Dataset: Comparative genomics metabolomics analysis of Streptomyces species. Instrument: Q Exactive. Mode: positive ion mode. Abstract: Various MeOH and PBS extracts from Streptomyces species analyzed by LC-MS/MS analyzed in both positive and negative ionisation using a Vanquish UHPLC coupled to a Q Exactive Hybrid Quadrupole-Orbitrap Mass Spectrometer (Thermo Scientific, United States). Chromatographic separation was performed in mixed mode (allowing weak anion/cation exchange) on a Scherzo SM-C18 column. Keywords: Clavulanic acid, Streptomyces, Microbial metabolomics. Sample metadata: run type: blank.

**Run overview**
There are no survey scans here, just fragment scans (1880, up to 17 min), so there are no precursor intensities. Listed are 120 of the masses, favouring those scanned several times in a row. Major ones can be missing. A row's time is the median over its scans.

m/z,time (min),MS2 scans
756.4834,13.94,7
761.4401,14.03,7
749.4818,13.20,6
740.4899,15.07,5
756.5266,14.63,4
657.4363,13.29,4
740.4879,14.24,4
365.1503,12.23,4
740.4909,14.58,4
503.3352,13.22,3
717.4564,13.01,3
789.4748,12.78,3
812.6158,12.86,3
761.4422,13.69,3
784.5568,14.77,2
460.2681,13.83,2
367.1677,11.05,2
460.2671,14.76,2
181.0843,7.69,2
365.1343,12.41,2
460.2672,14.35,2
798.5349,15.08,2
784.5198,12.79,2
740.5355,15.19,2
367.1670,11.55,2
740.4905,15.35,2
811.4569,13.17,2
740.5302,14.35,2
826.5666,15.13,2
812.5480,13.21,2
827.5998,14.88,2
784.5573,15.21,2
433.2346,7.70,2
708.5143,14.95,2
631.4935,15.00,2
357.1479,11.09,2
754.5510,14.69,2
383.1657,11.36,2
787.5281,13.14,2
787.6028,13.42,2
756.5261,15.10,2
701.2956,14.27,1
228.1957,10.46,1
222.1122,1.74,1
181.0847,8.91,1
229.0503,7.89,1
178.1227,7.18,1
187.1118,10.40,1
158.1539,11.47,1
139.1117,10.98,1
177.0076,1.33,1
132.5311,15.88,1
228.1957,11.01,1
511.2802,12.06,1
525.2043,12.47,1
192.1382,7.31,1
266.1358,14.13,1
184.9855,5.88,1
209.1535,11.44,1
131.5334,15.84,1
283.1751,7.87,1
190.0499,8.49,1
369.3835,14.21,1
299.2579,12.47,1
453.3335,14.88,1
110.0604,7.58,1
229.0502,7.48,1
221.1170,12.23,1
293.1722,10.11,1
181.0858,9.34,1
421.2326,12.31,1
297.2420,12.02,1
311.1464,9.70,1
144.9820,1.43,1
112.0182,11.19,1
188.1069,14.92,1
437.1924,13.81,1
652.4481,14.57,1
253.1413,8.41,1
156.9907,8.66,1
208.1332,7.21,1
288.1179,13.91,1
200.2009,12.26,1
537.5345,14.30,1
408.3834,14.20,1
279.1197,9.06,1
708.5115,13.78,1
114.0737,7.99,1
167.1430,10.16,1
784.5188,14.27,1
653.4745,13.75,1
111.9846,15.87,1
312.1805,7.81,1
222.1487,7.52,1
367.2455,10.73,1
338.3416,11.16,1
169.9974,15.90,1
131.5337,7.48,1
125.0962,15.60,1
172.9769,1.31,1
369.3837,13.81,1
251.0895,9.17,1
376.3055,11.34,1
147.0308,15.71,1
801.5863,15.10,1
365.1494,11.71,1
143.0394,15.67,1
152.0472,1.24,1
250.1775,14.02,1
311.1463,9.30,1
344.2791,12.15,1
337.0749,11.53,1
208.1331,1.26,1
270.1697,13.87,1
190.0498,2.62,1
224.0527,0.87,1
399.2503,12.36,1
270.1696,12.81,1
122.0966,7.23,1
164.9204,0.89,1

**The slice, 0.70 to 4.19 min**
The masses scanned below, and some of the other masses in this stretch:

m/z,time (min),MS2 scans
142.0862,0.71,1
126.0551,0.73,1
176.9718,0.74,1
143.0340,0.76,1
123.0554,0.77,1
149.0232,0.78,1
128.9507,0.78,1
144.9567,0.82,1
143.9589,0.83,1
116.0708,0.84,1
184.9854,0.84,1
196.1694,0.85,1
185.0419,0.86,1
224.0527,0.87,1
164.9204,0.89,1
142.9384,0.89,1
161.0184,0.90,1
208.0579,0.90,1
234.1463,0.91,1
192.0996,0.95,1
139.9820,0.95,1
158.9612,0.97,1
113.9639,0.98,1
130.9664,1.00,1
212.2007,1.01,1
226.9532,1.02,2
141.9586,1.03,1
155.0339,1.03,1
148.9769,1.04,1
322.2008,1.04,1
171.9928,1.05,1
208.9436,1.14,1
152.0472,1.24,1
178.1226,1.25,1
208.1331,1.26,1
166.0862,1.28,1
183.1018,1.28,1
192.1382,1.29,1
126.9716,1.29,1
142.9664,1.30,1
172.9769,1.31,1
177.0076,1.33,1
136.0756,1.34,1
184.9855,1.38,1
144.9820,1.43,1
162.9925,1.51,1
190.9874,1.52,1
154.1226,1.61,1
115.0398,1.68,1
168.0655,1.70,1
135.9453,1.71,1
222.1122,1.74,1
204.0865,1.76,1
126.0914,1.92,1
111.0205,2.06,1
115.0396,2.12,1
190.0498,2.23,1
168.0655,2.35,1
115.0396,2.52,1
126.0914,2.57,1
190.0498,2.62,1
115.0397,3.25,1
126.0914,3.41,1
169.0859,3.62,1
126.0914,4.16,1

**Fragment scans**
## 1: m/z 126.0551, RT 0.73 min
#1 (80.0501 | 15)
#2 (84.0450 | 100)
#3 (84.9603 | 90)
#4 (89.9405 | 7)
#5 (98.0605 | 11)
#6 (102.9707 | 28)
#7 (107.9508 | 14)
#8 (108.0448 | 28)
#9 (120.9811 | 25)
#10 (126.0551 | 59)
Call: Ion C6H8NO2+, likely [M+H]+ of C6H7NO2; structure open.

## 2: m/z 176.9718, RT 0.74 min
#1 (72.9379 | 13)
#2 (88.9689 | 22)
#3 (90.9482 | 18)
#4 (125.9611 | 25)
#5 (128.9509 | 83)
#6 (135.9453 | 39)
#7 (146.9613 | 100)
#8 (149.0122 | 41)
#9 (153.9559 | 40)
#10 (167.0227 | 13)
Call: Likely iron adduct ion: FeC4H6N2ONa+.

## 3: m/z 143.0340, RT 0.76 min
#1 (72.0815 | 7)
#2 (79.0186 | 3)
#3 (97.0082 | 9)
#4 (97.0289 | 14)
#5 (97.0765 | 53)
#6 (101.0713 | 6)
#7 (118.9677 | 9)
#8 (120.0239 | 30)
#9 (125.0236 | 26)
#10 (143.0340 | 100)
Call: Ion C6H7O4+, likely [M+H]+ of C6H6O4; structure open.

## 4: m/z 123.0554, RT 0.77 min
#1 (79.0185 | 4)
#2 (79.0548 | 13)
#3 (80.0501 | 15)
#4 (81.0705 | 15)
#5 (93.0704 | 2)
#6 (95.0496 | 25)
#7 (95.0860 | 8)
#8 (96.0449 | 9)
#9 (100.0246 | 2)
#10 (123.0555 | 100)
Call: The ion is C6H7N2O+.

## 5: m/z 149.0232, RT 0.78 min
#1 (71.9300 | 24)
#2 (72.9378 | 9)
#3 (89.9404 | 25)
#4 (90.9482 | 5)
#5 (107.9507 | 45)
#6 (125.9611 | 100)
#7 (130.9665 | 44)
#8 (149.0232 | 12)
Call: Likely inorganic or metal-containing ion.

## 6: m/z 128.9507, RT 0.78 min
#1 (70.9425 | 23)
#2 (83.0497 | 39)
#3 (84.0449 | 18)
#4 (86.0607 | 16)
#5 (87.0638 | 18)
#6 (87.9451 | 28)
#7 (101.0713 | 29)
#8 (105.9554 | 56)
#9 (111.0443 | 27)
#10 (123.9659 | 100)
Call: No confident formula. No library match.

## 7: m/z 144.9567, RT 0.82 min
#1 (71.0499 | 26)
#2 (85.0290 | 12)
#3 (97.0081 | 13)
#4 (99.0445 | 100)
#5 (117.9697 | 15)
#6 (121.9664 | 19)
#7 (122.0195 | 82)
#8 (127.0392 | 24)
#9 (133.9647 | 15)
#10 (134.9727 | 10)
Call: No confident formula. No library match.

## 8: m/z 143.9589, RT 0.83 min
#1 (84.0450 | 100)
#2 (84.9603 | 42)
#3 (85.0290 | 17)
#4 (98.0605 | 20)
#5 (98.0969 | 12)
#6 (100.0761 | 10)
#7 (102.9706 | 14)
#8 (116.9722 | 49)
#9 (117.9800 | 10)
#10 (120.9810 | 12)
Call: Likely inorganic or metal-containing ion. This scan alone may not settle the call.

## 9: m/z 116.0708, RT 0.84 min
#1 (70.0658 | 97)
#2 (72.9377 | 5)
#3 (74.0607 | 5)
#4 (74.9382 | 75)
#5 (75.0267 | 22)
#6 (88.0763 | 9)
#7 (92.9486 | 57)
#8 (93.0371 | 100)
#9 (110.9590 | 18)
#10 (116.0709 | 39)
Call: The ion is C5H10NO2+. Much of the strong signal is not assigned to this ion.

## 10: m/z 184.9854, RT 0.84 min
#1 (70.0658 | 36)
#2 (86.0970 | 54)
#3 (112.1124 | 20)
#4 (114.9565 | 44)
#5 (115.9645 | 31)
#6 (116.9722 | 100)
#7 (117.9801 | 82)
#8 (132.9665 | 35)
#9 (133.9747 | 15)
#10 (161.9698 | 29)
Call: Likely inorganic or metal-containing ion. This scan alone may not settle the call.

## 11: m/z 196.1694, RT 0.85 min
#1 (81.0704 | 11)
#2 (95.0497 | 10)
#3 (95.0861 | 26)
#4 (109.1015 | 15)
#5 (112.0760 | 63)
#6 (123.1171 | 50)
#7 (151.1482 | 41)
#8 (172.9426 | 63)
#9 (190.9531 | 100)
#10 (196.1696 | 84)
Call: Ion formula probably C12H22NO+.
Annotated peaks: 81.0704 = C6H9+ | 95.0497 = C6H7O+ | 95.0861 = C7H11+ | 109.1015 = C8H13+ (loss of C4H9NO) | 112.0760 = C6H10NO+ (loss of C6H12) | 123.1171 = C9H15+ (loss of C3H7NO) | 151.1482 = C11H19+ (loss of CH3NO) | 196.1696 = C12H22NO+ (precursor)

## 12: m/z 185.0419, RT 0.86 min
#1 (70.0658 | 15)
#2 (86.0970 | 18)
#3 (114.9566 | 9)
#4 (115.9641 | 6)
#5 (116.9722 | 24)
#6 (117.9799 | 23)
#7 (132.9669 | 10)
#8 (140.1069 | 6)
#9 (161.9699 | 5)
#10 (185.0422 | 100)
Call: Likely inorganic or metal-containing ion. This scan alone may not settle the call.

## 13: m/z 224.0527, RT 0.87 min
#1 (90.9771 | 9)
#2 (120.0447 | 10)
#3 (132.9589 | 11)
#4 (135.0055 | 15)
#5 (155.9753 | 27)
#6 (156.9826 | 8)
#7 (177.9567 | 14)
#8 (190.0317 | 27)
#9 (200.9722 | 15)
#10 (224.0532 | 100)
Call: The ion is C8H11NNaO5+. This ion alone may not settle the call.

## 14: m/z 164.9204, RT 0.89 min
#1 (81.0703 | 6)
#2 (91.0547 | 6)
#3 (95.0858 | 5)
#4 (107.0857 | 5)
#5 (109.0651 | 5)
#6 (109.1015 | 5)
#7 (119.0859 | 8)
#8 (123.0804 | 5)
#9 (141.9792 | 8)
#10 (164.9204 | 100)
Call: No confident formula. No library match.

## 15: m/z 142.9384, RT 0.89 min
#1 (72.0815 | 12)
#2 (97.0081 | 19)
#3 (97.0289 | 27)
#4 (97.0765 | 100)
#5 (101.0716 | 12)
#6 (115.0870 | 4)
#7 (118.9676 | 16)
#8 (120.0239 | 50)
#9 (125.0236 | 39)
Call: No confident formula. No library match.

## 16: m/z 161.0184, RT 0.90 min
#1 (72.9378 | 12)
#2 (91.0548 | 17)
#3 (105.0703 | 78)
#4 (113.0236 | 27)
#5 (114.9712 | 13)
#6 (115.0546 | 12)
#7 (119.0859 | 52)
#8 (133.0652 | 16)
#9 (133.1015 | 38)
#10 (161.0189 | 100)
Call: No confident formula. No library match.

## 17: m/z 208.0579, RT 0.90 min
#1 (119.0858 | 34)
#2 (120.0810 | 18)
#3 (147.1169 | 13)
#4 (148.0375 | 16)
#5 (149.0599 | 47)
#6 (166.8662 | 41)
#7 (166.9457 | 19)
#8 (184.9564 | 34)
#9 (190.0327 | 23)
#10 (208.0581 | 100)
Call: The ion is C8H11NNaO4+. This ion alone may not settle the call.

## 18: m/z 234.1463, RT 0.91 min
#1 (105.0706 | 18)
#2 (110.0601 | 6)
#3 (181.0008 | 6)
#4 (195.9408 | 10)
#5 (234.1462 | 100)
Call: Ion formula probably C12H21NNaO2+. This ion alone may not settle the call.
Annotated peaks: 105.0706 = C8H9+ | 110.0601 = C6H8NO+ | 234.1462 = C12H21NNaO2+ (precursor)

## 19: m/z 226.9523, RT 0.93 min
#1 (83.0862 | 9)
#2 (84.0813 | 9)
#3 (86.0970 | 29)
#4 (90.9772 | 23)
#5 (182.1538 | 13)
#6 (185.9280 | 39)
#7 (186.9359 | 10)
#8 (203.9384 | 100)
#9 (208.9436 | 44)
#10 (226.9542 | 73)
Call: Likely salt cluster ion.

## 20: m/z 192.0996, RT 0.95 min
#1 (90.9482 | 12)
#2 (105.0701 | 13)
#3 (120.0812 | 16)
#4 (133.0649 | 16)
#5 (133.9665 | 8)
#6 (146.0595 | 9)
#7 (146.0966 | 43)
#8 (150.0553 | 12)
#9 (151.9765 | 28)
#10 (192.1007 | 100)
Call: By mass alone: 120.0812 C8H10N+. Commonly read as 120.0812 (phenylalanine immonium), though other structures fit. No confident formula. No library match.

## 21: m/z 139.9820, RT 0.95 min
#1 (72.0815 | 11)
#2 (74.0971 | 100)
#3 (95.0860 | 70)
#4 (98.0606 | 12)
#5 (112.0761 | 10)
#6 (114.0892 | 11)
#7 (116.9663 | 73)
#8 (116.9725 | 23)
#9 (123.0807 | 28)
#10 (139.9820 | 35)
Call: Likely inorganic or metal-containing ion. This scan alone may not settle the call.

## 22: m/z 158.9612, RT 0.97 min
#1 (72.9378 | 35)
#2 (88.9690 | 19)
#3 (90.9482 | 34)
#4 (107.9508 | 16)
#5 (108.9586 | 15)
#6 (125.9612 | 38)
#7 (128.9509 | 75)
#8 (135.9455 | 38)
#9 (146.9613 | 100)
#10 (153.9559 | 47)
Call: Likely inorganic or metal-containing ion.

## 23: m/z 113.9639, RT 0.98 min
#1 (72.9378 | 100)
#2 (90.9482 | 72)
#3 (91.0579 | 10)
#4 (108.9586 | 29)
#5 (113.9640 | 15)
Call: Likely iron adduct ion: FeC2H4NO+.

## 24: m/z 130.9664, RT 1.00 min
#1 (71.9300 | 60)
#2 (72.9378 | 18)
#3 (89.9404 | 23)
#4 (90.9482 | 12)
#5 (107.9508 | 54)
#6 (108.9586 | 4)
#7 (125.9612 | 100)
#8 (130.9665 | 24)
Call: Likely inorganic or metal-containing ion.

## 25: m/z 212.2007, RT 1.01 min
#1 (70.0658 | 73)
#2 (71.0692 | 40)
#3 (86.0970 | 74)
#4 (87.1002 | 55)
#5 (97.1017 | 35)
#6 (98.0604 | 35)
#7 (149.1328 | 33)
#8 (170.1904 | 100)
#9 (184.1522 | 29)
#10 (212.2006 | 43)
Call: Ion C13H26NO+, likely [M+H]+ of C13H25NO; structure open.
Possible structures for C13H25NO [M+H]+ (probability): N-undec-10-enylacetamide, C=CCCCCCCCCCNC(C)=O, p=31% | not listed, p=69%
Annotated peaks: 70.0658 = C4H8N+ | 86.0970 = C5H12N+ | 97.1017 = C7H13+ | 98.0604 = C5H8NO+ | 149.1328 = C11H17+ | 170.1904 = C11H24N+ (loss of C2H2O) | 212.2006 = C13H26NO+ (precursor)

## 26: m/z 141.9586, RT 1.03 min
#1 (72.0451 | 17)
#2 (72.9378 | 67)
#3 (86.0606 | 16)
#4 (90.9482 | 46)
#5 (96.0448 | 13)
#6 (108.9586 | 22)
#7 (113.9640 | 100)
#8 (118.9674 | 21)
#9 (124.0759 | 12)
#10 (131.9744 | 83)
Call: Likely inorganic or metal-containing ion.

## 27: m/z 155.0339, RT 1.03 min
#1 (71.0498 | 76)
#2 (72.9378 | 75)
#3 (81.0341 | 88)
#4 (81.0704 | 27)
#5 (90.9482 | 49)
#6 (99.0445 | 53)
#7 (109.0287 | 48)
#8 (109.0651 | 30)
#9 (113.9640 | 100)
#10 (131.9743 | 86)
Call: Precursor loses CH2O2 to 109.0287, C2H2O3 to 81.0341. By mass alone: 109.0287 C6H5O2+, 99.0445 C5H7O2+, 81.0341 C5H5O+, 71.0498 C4H7O+. No confident formula. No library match.

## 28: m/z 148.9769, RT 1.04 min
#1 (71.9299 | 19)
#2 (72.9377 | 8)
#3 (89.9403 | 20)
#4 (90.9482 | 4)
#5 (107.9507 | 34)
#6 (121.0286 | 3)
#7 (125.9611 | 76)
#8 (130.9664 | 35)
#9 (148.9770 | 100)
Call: Likely inorganic or metal-containing ion.

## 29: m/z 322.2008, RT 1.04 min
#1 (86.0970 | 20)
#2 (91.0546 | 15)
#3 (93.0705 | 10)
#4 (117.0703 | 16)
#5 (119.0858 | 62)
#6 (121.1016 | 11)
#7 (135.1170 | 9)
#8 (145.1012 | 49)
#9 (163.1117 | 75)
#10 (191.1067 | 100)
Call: [M+H]+ of C18H27NO4; a weak lead is CFA-L-isoleucine, CCC1C=C(C(=O)NC(C(=O)O)C(C)CC)C2CCC(=O)C2C1 or something close to it.
Annotated peaks: 86.0970 = C5H12N+ | 91.0546 = C7H7+ | 93.0705 = C7H9+ | 117.0703 = C9H9+ | 119.0858 = C9H11+ | 121.1016 = C9H13+ | 135.1170 = C10H15+ | 145.1012 = C11H13+ | 163.1117 = C11H15O+ | 191.1067 = C12H15O2+

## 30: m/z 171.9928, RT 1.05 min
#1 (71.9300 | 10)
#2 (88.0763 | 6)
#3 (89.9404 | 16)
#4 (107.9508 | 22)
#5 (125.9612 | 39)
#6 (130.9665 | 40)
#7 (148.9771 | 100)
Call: Likely inorganic or metal-containing ion.

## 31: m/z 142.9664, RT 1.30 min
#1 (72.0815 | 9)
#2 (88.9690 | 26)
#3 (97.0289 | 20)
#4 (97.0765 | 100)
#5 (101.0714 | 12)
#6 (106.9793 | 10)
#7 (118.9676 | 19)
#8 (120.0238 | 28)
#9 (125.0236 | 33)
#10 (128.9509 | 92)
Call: No confident formula. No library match.

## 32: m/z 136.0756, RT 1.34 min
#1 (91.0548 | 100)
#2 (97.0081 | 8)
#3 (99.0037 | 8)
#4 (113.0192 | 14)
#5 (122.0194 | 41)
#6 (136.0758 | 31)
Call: The ion is C8H10NO+. This scan alone may not settle the call.
Annotated peaks: 91.0548 = C7H7+ (loss of CH3NO) | 136.0758 = C8H10NO+ (precursor)

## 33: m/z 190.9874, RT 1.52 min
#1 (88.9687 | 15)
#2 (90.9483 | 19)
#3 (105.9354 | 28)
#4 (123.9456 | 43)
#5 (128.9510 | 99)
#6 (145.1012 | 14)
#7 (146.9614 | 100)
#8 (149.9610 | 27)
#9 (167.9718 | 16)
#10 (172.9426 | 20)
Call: Likely inorganic or metal-containing ion.

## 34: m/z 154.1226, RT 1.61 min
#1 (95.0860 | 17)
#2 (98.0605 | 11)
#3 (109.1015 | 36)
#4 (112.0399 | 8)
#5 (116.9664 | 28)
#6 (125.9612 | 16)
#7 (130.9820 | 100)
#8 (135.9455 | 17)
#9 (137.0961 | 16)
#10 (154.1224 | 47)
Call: Ion formula probably C9H16NO+.

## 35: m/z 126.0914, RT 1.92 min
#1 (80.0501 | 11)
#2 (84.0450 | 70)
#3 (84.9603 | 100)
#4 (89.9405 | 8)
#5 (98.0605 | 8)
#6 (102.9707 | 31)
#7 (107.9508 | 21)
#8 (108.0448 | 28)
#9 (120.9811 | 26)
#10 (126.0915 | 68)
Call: The ion is C7H12NO+. This ion alone may not settle the call.

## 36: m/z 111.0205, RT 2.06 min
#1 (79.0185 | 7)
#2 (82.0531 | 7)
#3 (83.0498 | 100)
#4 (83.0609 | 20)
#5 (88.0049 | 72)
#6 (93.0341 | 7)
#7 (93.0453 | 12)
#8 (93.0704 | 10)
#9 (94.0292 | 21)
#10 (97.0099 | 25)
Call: No confident formula. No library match.

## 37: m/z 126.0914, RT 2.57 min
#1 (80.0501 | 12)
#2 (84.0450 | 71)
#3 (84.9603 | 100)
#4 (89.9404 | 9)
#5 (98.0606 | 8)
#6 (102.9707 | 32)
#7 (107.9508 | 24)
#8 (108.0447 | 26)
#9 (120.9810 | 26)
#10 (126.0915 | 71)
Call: The ion is C7H12NO+. This ion alone may not settle the call.

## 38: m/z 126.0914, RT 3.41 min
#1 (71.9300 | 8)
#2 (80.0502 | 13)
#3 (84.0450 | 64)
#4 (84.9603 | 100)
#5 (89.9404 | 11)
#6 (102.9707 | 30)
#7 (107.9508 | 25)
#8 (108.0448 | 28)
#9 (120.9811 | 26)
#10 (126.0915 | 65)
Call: Ion formula probably C7H12NO+. Possibly formed in the source.

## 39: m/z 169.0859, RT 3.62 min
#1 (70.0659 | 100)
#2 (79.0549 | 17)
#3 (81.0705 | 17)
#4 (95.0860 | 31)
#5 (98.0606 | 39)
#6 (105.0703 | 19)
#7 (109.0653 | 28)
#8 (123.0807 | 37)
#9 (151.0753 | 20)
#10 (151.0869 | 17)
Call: Precursor loses H2O to 151.0753, CH2O2 to 123.0807, C2H4O2 to 109.0653, C2H2O3 to 95.0860. By mass alone: 123.0807 C8H11O+, 109.0653 C7H9O+, 105.0703 C8H9+, 98.0606 C5H8NO+, 95.0860 C7H11+, 81.0705 C6H9+, 79.0549 C6H7+. No confident formula. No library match.

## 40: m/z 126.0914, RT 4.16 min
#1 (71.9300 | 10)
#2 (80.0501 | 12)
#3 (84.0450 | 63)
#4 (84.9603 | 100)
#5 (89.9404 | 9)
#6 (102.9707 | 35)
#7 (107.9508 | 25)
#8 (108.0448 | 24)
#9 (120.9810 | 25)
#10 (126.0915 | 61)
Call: Ion formula probably C7H12NO+. This spectrum alone may not be enough to confirm it.

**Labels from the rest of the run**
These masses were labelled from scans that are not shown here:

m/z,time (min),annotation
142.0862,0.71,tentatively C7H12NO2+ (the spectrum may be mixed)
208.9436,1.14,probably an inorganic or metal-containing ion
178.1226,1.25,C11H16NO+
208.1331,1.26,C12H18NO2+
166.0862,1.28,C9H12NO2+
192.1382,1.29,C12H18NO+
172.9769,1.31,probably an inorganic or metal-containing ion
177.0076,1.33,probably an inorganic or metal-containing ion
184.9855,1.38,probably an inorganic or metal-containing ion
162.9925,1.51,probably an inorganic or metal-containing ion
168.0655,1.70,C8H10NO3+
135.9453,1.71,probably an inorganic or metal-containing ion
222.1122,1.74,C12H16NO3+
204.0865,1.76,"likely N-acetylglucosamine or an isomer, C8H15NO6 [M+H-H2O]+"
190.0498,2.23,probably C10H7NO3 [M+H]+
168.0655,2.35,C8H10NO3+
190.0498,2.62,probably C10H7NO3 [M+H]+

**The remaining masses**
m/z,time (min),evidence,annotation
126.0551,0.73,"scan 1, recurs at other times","probably C6H7NO2 [M+H]+ (perhaps background, or a peak's tail)"
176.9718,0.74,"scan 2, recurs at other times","probably an iron adduct ion (perhaps background, or a peak's tail)"
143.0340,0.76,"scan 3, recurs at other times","probably C6H6O4 [M+H]+ (perhaps background, or a peak's tail)"
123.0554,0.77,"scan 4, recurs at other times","probably C6H7N2O+ (perhaps background, or a peak's tail)"
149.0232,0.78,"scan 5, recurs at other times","probably an inorganic or metal-containing ion (perhaps background, or a peak's tail)"
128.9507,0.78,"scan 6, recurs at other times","not assigned (perhaps background, or a peak's tail)"
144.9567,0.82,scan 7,not assigned
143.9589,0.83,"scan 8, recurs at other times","probably an inorganic or metal-containing ion (perhaps background, or a peak's tail)"
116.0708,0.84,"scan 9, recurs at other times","probably C5H10NO2+ (the spectrum may be mixed) (perhaps background, or a peak's tail)"
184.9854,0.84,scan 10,probably an inorganic or metal-containing ion
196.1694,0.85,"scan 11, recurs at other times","tentatively C12H22NO+ (perhaps background, or a peak's tail)"
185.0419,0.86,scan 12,probably an inorganic or metal-containing ion
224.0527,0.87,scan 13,probably C8H11NNaO5+
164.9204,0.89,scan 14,not assigned
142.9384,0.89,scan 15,not assigned
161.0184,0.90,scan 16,not assigned
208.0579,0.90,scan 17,probably C8H11NNaO4+
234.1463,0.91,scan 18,tentatively C12H21NNaO2+
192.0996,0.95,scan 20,not assigned
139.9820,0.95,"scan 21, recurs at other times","probably an inorganic or metal-containing ion (perhaps background, or a peak's tail)"
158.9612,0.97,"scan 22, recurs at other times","probably an inorganic or metal-containing ion (perhaps background, or a peak's tail)"
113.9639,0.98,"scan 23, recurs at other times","probably an iron adduct ion (perhaps background, or a peak's tail)"
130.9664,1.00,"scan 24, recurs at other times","probably an inorganic or metal-containing ion (perhaps background, or a peak's tail)"
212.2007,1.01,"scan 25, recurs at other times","probably C13H25NO [M+H]+ (perhaps background, or a peak's tail)"
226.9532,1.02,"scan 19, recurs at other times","probably a salt cluster ion (perhaps background, or a peak's tail)"
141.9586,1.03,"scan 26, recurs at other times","probably an inorganic or metal-containing ion (perhaps background, or a peak's tail)"
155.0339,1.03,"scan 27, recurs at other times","not assigned (perhaps background, or a peak's tail)"
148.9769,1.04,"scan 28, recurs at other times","probably an inorganic or metal-containing ion (perhaps background, or a peak's tail)"
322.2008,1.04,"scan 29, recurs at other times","tentatively CFA-L-isoleucine or an isomer, C18H27NO4 [M+H]+ (perhaps background, or a peak's tail)"
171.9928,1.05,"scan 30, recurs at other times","probably an inorganic or metal-containing ion (perhaps background, or a peak's tail)"
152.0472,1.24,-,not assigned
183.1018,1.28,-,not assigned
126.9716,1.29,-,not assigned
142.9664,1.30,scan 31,not assigned
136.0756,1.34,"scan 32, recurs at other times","probably C8H10NO+ (perhaps background, or a peak's tail)"
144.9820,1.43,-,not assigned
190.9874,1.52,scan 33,probably an inorganic or metal-containing ion
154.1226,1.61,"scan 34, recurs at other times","tentatively C9H16NO+ (perhaps background, or a peak's tail)"
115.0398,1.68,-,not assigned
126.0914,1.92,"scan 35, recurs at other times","probably C7H12NO+ (perhaps background, or a peak's tail)"
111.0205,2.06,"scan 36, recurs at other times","not assigned (perhaps background, or a peak's tail)"
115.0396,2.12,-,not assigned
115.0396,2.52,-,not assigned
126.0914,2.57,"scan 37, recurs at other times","probably C7H12NO+ (perhaps background, or a peak's tail)"
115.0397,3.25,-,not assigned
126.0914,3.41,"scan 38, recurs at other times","tentatively C7H12NO+ (perhaps background, or a peak's tail)"
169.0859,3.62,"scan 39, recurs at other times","not assigned (perhaps background, or a peak's tail)"
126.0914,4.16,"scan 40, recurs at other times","tentatively C7H12NO+ (perhaps background, or a peak's tail)"